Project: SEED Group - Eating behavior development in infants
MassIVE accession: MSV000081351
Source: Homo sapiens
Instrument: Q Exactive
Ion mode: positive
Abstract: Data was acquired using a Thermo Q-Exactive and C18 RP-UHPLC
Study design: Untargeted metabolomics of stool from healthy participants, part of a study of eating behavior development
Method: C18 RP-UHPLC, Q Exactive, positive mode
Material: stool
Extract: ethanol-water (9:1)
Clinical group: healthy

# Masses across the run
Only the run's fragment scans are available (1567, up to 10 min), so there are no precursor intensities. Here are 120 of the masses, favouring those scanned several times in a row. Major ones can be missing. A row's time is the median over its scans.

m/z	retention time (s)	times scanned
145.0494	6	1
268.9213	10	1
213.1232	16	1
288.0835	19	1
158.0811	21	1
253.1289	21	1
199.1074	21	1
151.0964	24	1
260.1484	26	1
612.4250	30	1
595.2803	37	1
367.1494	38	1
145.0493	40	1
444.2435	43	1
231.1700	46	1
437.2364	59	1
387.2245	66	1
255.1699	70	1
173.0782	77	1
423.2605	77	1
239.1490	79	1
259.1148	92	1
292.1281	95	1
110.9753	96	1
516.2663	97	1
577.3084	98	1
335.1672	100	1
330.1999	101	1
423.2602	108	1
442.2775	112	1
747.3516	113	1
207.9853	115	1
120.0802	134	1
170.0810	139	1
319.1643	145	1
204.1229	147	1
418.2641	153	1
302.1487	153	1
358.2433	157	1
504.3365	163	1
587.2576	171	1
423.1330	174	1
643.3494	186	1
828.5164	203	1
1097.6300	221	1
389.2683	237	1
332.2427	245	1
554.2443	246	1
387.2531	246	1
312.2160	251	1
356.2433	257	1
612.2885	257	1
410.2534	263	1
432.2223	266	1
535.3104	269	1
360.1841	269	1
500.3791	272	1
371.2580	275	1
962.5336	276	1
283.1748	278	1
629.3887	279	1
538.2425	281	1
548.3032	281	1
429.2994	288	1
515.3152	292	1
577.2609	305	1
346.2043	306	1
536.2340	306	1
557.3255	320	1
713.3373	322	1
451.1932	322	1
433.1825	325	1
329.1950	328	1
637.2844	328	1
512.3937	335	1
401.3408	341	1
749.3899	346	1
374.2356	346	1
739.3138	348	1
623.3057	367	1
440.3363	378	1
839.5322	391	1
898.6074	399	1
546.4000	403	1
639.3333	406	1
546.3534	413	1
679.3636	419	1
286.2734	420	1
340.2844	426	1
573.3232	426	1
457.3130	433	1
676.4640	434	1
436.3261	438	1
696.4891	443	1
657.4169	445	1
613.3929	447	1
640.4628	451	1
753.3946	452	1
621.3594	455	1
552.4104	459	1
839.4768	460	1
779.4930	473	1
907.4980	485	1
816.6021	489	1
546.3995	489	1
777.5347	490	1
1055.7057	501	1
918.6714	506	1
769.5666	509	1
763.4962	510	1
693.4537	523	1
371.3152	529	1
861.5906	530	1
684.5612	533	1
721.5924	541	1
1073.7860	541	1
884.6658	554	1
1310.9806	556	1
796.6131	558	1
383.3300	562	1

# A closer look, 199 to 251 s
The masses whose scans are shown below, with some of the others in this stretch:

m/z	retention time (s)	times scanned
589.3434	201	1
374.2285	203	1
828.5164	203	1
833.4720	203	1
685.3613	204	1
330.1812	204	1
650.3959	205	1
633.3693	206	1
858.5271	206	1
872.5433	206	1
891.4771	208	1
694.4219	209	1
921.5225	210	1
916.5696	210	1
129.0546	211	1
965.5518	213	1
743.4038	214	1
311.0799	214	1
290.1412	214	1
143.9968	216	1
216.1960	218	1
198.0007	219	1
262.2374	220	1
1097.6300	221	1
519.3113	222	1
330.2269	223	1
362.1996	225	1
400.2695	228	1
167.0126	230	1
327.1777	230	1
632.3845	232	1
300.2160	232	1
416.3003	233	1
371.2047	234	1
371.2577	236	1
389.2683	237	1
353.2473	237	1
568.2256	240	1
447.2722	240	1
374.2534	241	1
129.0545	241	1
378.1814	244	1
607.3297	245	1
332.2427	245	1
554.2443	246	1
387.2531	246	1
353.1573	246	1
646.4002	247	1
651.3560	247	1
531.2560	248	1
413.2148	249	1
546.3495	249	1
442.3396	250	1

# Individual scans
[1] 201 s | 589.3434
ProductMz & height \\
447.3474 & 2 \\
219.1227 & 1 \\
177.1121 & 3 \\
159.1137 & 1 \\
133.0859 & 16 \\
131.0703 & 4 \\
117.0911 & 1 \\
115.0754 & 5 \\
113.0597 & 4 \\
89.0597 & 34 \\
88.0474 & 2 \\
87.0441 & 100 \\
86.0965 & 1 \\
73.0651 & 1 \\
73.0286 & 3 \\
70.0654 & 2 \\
Composition C26H53O14+; not identified further. (p = 0.97).
Annotated peaks:
  115.0754 C6H11O2+
  89.0597 C4H9O2+
  87.0441 C4H7O2+

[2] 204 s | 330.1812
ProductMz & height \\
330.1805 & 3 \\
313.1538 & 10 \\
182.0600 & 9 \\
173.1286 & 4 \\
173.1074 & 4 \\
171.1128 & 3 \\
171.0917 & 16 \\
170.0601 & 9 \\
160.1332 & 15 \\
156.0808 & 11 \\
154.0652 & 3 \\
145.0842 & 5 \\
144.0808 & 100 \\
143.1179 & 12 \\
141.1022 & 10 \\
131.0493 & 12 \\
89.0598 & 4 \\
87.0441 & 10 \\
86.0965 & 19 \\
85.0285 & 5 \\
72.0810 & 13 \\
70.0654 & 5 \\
Ion C18H24N3O3+, likely [M+H]+ of C18H23N3O3; structure open. (p = 0.95). Class: Carboxylic acids and derivatives.
Annotated peaks:
  330.1805 precursor
  313.1538 C18H21N2O3+
  182.0600 C12H8NO+
  171.0917 C11H11N2+
  170.0601 C11H8NO+
  160.1332 C8H18NO2+
  156.0808 C11H10N+
  144.0808 C10H10N+
  143.1179 C7H15N2O+
  141.1022 C7H13N2O+
  131.0493 C9H7O+
  87.0441 C4H7O2+
  86.0965 C5H12N+
  85.0285 C4H5O2+
  72.0810 C4H10N+
  70.0654 C4H8N+
Possible structures for C18H23N3O3 [M+H]+ (probability):
  CC(C)CC(NC(=O)C1Cc2c([nH]c3ccccc23)CN1)C(=O)O (in silico) 0.10
  CCC(C)C(NC(=O)C1Cc2c([nH]c3ccccc23)CN1)C(=O)O (in silico) 0.03
  something else 0.87

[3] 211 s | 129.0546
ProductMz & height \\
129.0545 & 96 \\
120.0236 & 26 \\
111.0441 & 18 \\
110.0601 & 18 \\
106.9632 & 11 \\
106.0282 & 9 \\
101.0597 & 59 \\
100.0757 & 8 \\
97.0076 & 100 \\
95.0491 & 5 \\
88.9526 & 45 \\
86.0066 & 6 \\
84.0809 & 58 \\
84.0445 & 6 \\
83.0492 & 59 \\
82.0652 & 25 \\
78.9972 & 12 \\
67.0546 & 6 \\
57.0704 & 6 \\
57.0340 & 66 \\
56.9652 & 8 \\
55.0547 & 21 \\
Neutral losses: H2O to 111.0441, CO to 101.0597, CH2O2 to 83.0492, C2H2O3 to 55.0547. By mass alone: 111.0441 C6H7O2+, 101.0597 C5H9O2+, 95.0491 C6H7O+, 84.0445 C4H6NO+, 83.0492 C5H7O+, 67.0546 C5H7+, 57.0704 C4H9+, 57.0340 C3H5O+, 55.0547 C4H7+.

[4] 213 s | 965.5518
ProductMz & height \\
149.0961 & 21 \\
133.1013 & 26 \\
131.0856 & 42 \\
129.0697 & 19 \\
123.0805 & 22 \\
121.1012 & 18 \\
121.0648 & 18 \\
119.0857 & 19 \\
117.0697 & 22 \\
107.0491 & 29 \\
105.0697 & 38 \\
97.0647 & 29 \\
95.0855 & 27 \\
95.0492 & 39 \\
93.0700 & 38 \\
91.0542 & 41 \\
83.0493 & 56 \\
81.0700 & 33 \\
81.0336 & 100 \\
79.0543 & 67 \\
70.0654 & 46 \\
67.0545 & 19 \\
By mass alone: 149.0961 C10H13O+, 131.0856 C10H11+, 129.0697 C10H9+, 123.0805 C8H11O+, 121.1012 C9H13+, 121.0648 C8H9O+, 119.0857 C9H11+, 117.0697 C9H9+, 107.0491 C7H7O+, 105.0697 C8H9+, 95.0855 C7H11+, 95.0492 C6H7O+, 93.0700 C7H9+, 91.0542 C7H7+, 83.0493 C5H7O+, 81.0700 C6H9+, 81.0336 C5H5O+, 79.0543 C6H7+, 70.0654 C4H8N+, 67.0545 C5H7+. Commonly read as 91.0542 (benzyl or tropylium), 70.0654 (proline immonium), though other structures fit.

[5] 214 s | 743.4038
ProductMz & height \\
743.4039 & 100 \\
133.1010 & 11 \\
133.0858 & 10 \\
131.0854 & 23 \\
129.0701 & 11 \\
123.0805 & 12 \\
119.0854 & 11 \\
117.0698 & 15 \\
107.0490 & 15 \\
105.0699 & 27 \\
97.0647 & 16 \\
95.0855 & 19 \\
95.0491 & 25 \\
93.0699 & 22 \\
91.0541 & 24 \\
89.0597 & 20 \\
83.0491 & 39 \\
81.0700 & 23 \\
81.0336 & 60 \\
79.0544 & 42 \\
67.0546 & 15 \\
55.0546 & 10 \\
By mass alone: 131.0854 C10H11+, 129.0701 C10H9+, 123.0805 C8H11O+, 119.0854 C9H11+, 117.0698 C9H9+, 107.0490 C7H7O+, 105.0699 C8H9+, 97.0647 C6H9O+, 95.0855 C7H11+, 95.0491 C6H7O+, 93.0699 C7H9+, 91.0541 C7H7+, 89.0597 C4H9O2+, 83.0491 C5H7O+, 81.0700 C6H9+, 81.0336 C5H5O+, 79.0544 C6H7+, 67.0546 C5H7+, 55.0546 C4H7+. Commonly read as 91.0541 (benzyl or tropylium), 89.0597 (polyethylene glycol unit), though other structures fit.

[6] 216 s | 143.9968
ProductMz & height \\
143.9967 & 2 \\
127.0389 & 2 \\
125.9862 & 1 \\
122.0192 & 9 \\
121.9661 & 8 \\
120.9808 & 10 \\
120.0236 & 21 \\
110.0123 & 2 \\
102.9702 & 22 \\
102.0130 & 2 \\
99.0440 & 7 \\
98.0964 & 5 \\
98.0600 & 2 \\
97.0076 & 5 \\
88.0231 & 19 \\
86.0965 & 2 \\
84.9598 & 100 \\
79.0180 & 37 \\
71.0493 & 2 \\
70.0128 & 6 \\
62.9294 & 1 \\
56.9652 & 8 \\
Reads as inorganic or metal-containing ion. A better scan would help confirm this. (p = 0.78)

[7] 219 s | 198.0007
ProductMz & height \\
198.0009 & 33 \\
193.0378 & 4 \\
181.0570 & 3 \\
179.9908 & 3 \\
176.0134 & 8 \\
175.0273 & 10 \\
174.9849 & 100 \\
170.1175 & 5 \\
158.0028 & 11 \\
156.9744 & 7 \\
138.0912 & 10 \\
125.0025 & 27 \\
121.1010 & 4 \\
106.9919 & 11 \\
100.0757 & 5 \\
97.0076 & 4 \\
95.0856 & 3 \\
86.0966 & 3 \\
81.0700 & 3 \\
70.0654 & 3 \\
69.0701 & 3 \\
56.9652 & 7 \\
No confident match or formula.

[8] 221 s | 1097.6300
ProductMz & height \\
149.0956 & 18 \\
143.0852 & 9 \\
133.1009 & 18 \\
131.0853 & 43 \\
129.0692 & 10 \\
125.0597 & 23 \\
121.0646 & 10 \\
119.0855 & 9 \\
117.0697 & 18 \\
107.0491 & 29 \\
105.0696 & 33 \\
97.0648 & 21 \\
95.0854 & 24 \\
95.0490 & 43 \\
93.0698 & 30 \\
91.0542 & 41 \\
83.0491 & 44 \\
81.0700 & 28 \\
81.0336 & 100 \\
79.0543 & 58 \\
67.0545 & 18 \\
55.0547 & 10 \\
Tentatively OCCOCCOCCOCCOCCOCCOCCOCCOCCOCCOCCOCCOCCOCCOCCOCCOCCOCCOCCOCCOCCOCCOCCOCCO (C48H98O25, [M+Na]+). Another ion of the same compound would help confirm this. (p = 0.63).
Annotated peaks:
  149.0956 C10H13O+
  143.0852 C11H11+
  131.0853 C10H11+
  129.0692 C10H9+
  125.0597 C7H9O2+
  121.0646 C8H9O+
  119.0855 C9H11+
  117.0697 C9H9+
  107.0491 C7H7O+
  105.0696 C8H9+
  97.0648 C6H9O+
  95.0854 C7H11+
  95.0490 C6H7O+
  93.0698 C7H9+
  91.0542 C7H7+
  83.0491 C5H7O+
  81.0700 C6H9+
  81.0336 C5H5O+
  79.0543 C6H7+
  67.0545 C5H7+
  55.0547 C4H7+

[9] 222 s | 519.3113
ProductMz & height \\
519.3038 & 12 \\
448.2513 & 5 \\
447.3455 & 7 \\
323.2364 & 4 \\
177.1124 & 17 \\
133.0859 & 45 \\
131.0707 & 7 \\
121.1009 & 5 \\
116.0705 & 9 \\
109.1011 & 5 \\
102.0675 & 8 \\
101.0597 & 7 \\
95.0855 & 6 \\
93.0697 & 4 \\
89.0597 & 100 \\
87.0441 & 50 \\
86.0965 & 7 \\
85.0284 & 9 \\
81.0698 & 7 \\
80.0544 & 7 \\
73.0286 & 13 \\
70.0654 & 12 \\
By mass alone: 131.0707 C6H11O3+, 116.0705 C5H10NO2+, 109.1011 C8H13+, 101.0597 C5H9O2+, 95.0855 C7H11+, 89.0597 C4H9O2+, 87.0441 C4H7O2+, 86.0965 C5H12N+, 85.0284 C4H5O2+, 81.0698 C6H9+, 73.0286 C3H5O2+, 70.0654 C4H8N+. Commonly read as 89.0597 (polyethylene glycol unit), though other structures fit.

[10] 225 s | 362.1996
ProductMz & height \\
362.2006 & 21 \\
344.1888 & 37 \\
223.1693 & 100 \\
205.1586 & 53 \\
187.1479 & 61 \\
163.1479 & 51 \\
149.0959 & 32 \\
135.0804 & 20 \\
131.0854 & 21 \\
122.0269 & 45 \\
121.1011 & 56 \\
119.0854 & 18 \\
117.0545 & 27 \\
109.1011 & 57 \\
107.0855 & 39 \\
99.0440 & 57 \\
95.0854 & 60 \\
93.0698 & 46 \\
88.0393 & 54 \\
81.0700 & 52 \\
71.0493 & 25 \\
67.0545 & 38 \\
Ion C17H32NO5S+, likely [M+H]+ of C17H31NO5S; structure open. (p = 0.75).
Annotated peaks:
  362.2006 precursor
  344.1888 C17H30NO4S+
  223.1693 C14H23O2+
  205.1586 C14H21O+
  187.1479 C14H19+
  163.1479 C12H19+
  149.0959 C10H13O+
  135.0804 C9H11O+
  131.0854 C10H11+
  122.0269 C3H8NO2S+
  121.1011 C9H13+
  119.0854 C9H11+
  117.0545 C5H9O3+
  109.1011 C8H13+
  107.0855 C8H11+
  99.0440 C5H7O2+
  95.0854 C7H11+
  93.0698 C7H9+
  88.0393 C3H6NO2+
  81.0700 C6H9+
  71.0493 C4H7O+
  67.0545 C5H7+

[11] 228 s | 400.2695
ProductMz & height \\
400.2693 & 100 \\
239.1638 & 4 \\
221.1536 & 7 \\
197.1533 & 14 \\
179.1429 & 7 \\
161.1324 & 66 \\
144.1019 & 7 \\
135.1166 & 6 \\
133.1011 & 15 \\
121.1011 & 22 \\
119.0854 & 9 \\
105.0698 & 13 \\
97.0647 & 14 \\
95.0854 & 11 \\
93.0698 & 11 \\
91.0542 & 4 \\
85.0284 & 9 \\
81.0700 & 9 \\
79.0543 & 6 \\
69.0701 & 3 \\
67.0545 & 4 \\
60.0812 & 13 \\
A weak lead: CAR 14:2;O2, C21H37NO6, [M+H]+. (p = 0.59).
Annotated peaks:
  400.2693 precursor
  239.1638 C14H23O3+
  221.1536 C14H21O2+
  197.1533 C12H21O2+
  179.1429 C12H19O+
  161.1324 C12H17+
  144.1019 C7H14NO2+
  135.1166 C10H15+
  121.1011 C9H13+
  119.0854 C9H11+
  105.0698 C8H9+
  97.0647 C6H9O+
  95.0854 C7H11+
  93.0698 C7H9+
  91.0542 C7H7+
  85.0284 C4H5O2+
  81.0700 C6H9+
  79.0543 C6H7+
  69.0701 C5H9+
  67.0545 C5H7+
  60.0812 C3H10N+

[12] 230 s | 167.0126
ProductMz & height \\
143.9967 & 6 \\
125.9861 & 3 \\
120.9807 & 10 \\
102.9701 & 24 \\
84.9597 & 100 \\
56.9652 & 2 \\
Reads as inorganic or metal-containing ion. (p = 0.80)

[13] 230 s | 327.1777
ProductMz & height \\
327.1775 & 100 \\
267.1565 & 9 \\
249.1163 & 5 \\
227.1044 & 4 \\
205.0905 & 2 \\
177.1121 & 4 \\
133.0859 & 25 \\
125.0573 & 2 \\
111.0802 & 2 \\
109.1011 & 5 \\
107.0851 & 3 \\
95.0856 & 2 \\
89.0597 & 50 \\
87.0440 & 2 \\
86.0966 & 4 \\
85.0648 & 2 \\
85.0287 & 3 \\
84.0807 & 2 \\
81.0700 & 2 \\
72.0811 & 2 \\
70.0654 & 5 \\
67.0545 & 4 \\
Ion C15H28NaO6+, likely [M+Na]+ of C15H28O6; structure open. (p = 0.79).
Annotated peaks:
  327.1775 precursor
  267.1565 C13H24NaO4+
  177.1121 C8H17O4+
  125.0573 C5H10NaO2+
  111.0802 C7H11O+
  109.1011 C8H13+
  107.0851 C8H11+
  95.0856 C7H11+
  89.0597 C4H9O2+
  85.0648 C5H9O+
  85.0287 C4H5O2+
  81.0700 C6H9+
  67.0545 C5H7+

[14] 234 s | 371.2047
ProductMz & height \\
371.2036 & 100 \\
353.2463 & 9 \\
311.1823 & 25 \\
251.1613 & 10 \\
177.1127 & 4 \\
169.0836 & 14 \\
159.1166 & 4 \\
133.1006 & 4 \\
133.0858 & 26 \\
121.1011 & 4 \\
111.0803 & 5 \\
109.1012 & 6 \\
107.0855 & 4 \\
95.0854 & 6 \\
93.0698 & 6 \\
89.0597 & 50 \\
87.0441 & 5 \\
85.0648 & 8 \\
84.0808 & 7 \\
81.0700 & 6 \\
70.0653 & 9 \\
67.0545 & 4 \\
By mass alone: 159.1166 C12H15+, 121.1011 C9H13+, 109.1012 C8H13+, 107.0855 C8H11+, 95.0854 C7H11+, 93.0698 C7H9+, 89.0597 C4H9O2+, 87.0441 C4H7O2+, 85.0648 C5H9O+, 84.0808 C5H10N+, 81.0700 C6H9+, 70.0653 C4H8N+, 67.0545 C5H7+. Commonly read as 89.0597 (polyethylene glycol unit), 70.0653 (proline immonium), though other structures fit.

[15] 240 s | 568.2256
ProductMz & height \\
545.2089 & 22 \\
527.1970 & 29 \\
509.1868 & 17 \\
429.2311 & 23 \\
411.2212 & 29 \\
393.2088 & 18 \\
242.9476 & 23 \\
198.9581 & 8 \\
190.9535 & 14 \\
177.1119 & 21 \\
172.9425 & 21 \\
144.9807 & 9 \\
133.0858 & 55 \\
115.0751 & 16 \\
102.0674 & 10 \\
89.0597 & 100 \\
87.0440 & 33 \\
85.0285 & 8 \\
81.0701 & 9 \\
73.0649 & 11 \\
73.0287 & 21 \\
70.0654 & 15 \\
By mass alone: 89.0597 C4H9O2+, 87.0440 C4H7O2+, 85.0285 C4H5O2+, 81.0701 C6H9+, 73.0649 C4H9O+, 73.0287 C3H5O2+, 70.0654 C4H8N+. Commonly read as 89.0597 (polyethylene glycol unit), 70.0654 (proline immonium), though other structures fit.

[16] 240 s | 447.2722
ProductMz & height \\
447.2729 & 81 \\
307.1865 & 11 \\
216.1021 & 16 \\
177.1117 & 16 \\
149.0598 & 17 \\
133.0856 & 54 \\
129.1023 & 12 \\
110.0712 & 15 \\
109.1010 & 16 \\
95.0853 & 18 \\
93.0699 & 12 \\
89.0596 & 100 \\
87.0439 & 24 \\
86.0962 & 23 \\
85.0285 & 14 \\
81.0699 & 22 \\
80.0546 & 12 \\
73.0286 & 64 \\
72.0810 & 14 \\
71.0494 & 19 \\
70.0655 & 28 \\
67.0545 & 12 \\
By mass alone: 129.1023 C6H13N2O+, 110.0712 C5H8N3+, 109.1010 C8H13+, 95.0853 C7H11+, 93.0699 C7H9+, 89.0596 C4H9O2+, 87.0439 C4H7O2+, 86.0962 C5H12N+, 85.0285 C4H5O2+, 81.0699 C6H9+, 73.0286 C3H5O2+, 72.0810 C4H10N+, 71.0494 C4H7O+, 70.0655 C4H8N+, 67.0545 C5H7+. Commonly read as 110.0712 (histidine immonium), 89.0596 (polyethylene glycol unit), 86.0962 (leucine or isoleucine immonium), though other structures fit.

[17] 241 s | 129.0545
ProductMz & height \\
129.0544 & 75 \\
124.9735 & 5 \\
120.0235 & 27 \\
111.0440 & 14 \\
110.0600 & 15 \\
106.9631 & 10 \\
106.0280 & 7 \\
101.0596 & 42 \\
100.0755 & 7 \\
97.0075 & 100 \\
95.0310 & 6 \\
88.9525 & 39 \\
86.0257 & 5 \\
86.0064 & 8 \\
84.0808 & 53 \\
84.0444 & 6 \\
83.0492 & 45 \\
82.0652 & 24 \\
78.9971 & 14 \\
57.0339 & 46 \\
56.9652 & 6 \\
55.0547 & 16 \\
Neutral losses: H2O to 111.0440, CO to 101.0596, CH2O2 to 83.0492, C2H2O3 to 55.0547. By mass alone: 111.0440 C6H7O2+, 101.0596 C5H9O2+, 84.0444 C4H6NO+, 83.0492 C5H7O+, 57.0339 C3H5O+, 55.0547 C4H7+.

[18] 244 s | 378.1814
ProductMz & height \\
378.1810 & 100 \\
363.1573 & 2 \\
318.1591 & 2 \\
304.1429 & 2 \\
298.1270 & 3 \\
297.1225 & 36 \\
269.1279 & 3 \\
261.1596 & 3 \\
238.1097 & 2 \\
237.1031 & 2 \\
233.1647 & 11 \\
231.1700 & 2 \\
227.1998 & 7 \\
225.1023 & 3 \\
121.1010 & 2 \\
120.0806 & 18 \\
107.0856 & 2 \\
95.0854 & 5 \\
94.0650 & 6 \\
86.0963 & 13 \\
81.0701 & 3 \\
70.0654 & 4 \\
By mass alone: 121.1010 C9H13+, 120.0806 C8H10N+, 107.0856 C8H11+, 95.0854 C7H11+, 94.0650 C6H8N+, 86.0963 C5H12N+, 81.0701 C6H9+, 70.0654 C4H8N+. Commonly read as 120.0806 (phenylalanine immonium), 86.0963 (leucine or isoleucine immonium), though other structures fit. Tentative formulas, best first: C22H24N3O3+ 0.28.

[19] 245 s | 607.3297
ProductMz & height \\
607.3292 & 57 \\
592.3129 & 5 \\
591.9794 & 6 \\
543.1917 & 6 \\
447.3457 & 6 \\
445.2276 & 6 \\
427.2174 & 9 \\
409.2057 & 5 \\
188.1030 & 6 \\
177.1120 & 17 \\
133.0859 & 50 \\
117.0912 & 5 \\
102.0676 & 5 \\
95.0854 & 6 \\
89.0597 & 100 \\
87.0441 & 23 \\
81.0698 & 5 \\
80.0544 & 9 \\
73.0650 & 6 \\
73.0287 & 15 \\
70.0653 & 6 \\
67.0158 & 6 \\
Best ion formula, uncertain: C29H51O13+. A better scan would help confirm this. (p = 0.82).
Annotated peaks:
  607.3292 precursor
  445.2276 C18H37O12+
  427.2174 C18H35O11+
  409.2057 C18H33O10+
  177.1120 C8H17O4+
  117.0912 C6H13O2+
  95.0854 C7H11+
  89.0597 C4H9O2+
  87.0441 C4H7O2+
  81.0698 C6H9+
  73.0650 C4H9O+
  73.0287 C3H5O2+
Possible structures for C29H50O13 [M+H]+ (probability):
  O=Cc1ccc(OCCOCCOCCOCCOCCOCCOCCOCCOCCOCCOCCO)cc1 0.15
  something else 0.85

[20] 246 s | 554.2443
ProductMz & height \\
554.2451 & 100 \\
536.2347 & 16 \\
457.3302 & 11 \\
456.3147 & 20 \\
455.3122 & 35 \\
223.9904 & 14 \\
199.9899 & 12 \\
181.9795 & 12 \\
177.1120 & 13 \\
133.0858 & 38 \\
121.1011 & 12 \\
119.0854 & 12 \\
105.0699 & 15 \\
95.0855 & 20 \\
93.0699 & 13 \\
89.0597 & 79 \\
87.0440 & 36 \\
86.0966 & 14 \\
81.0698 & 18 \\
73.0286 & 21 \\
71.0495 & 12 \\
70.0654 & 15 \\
Neutral losses: H2O to 536.2347. By mass alone: 121.1011 C9H13+, 119.0854 C9H11+, 105.0699 C8H9+, 95.0855 C7H11+, 93.0699 C7H9+, 89.0597 C4H9O2+, 87.0440 C4H7O2+, 86.0966 C5H12N+, 81.0698 C6H9+, 73.0286 C3H5O2+, 71.0495 C4H7O+, 70.0654 C4H8N+. Commonly read as 89.0597 (polyethylene glycol unit), 86.0966 (leucine or isoleucine immonium), 70.0654 (proline immonium), though other structures fit.

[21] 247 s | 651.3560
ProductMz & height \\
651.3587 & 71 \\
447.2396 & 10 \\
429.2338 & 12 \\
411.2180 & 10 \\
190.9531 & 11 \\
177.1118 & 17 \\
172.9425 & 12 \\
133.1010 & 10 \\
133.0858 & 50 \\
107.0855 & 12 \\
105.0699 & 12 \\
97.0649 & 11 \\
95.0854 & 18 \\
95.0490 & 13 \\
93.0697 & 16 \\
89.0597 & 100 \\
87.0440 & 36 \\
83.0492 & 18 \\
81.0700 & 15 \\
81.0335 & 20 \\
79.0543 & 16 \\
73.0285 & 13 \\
Ion C29H56NaO14+, likely [M+Na]+ of C29H56O14; structure open. Another ion of the same compound would help confirm this. (p = 0.84).
Annotated peaks:
  651.3587 precursor
  429.2338 C18H37O11+
  177.1118 C8H17O4+
  107.0855 C8H11+
  105.0699 C8H9+
  97.0649 C6H9O+
  95.0854 C7H11+
  95.0490 C6H7O+
  93.0697 C7H9+
  89.0597 C4H9O2+
  87.0440 C4H7O2+
  83.0492 C5H7O+
  81.0700 C6H9+
  81.0335 C5H5O+
  79.0543 C6H7+
  73.0285 C3H5O2+

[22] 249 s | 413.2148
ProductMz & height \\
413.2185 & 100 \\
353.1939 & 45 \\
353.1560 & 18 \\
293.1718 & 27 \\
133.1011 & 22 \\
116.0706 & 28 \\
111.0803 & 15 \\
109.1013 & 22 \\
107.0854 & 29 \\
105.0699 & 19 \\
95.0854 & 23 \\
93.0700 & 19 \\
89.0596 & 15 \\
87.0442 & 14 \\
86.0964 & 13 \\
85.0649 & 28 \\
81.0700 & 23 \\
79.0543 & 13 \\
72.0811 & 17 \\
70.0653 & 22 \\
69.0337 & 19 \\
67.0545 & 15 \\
Neutral losses: C2H4O2 to 353.1939. By mass alone: 116.0706 C5H10NO2+, 109.1013 C8H13+, 107.0854 C8H11+, 105.0699 C8H9+, 95.0854 C7H11+, 93.0700 C7H9+, 89.0596 C4H9O2+, 87.0442 C4H7O2+, 86.0964 C5H12N+, 85.0649 C5H9O+, 81.0700 C6H9+, 79.0543 C6H7+, 72.0811 C4H10N+, 70.0653 C4H8N+, 69.0337 C4H5O+, 67.0545 C5H7+. Commonly read as 89.0596 (polyethylene glycol unit), 86.0964 (leucine or isoleucine immonium), 70.0653 (proline immonium), though other structures fit.

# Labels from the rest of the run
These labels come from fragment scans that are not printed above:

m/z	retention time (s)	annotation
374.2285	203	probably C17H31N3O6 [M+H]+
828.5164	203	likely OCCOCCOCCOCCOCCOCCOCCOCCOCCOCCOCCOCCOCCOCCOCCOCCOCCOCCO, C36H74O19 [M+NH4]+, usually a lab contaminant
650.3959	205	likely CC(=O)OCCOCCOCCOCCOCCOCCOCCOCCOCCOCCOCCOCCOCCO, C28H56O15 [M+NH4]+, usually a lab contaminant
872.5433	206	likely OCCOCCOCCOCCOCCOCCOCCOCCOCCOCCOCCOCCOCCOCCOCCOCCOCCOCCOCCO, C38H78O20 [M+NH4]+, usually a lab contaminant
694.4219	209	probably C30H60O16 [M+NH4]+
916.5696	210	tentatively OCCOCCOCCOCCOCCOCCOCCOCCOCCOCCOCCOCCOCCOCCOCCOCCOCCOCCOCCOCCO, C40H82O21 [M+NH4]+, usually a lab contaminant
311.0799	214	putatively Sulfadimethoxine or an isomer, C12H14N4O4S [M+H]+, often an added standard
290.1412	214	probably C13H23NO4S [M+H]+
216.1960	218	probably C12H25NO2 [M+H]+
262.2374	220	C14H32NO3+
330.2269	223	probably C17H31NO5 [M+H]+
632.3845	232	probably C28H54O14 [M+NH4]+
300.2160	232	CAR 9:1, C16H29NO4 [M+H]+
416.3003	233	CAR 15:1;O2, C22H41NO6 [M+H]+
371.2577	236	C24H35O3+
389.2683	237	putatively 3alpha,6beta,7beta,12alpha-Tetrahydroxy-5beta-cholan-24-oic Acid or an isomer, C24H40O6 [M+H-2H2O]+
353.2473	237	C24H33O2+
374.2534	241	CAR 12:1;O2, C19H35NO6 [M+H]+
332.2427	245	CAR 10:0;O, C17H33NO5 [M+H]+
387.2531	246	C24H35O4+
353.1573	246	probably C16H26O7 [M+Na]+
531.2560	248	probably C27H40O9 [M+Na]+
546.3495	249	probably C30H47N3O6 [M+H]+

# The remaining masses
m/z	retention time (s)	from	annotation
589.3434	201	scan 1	C26H53O14+
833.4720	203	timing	probably [M+Na]+ of the molecule that gives 828.5164 (C36H74O19), usually a lab contaminant
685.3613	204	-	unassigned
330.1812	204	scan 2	probably C18H23N3O3 [M+H]+
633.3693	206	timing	probably [M+H]+ of the molecule that gives 650.3959 (C28H56O15), usually a lab contaminant
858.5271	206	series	probably an ethoxylated polymer, in a series 44.026 Da apart in neutral mass
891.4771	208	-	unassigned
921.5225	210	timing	probably [M+Na]+ of the molecule that gives 916.5696 (C40H82O21), usually a lab contaminant
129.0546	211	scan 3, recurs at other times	unassigned (perhaps background, or a peak's tail)
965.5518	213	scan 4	unassigned
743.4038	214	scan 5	unassigned
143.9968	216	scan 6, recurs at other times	probably an inorganic or metal-containing ion (perhaps background, or a peak's tail)
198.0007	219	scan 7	unassigned
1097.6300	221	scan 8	tentatively OCCOCCOCCOCCOCCOCCOCCOCCOCCOCCOCCOCCOCCOCCOCCOCCOCCOCCOCCOCCOCCOCCOCCOCCO, C48H98O25 [M+Na]+, usually a lab contaminant
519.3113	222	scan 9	unassigned
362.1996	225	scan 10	probably C17H31NO5S [M+H]+
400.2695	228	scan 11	tentatively CAR 14:2;O2, C21H37NO6 [M+H]+
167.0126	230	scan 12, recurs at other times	probably an inorganic or metal-containing ion (perhaps background, or a peak's tail)
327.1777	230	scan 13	probably C15H28O6 [M+Na]+
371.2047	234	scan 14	unassigned
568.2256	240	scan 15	unassigned
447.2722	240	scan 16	unassigned
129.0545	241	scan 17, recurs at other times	unassigned (perhaps background, or a peak's tail)
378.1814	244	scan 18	unassigned
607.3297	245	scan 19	tentatively C29H51O13+
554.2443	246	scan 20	unassigned
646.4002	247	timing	probably [M+NH4]+ of the molecule that gives 651.3560 (C29H56O14)
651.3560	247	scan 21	probably C29H56O14 [M+Na]+
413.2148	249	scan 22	unassigned
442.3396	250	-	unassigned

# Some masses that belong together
- At 203 s, 2 masses probably come from one molecule, likely OCCOCCOCCOCCOCCOCCOCCOCCOCCOCCOCCOCCOCCOCCOCCOCCOCCOCCO (C36H74O19), usually a lab contaminant: 828.5164 [M+NH4]+ and 833.4720 [M+Na]+.
- At 205 s, 2 masses probably come from one molecule, likely CC(=O)OCCOCCOCCOCCOCCOCCOCCOCCOCCOCCOCCOCCOCCO (C28H56O15), usually a lab contaminant: 650.3959 [M+NH4]+ and 633.3693 [M+H]+.
- At 210 s, 2 masses probably come from one molecule, tentatively OCCOCCOCCOCCOCCOCCOCCOCCOCCOCCOCCOCCOCCOCCOCCOCCOCCOCCOCCOCCO (C40H82O21), usually a lab contaminant: 916.5696 [M+NH4]+ and 921.5225 [M+Na]+.
- At 247 s, 2 masses probably come from one molecule, C29H56O14: 651.3560 [M+Na]+ and 646.4002 [M+NH4]+.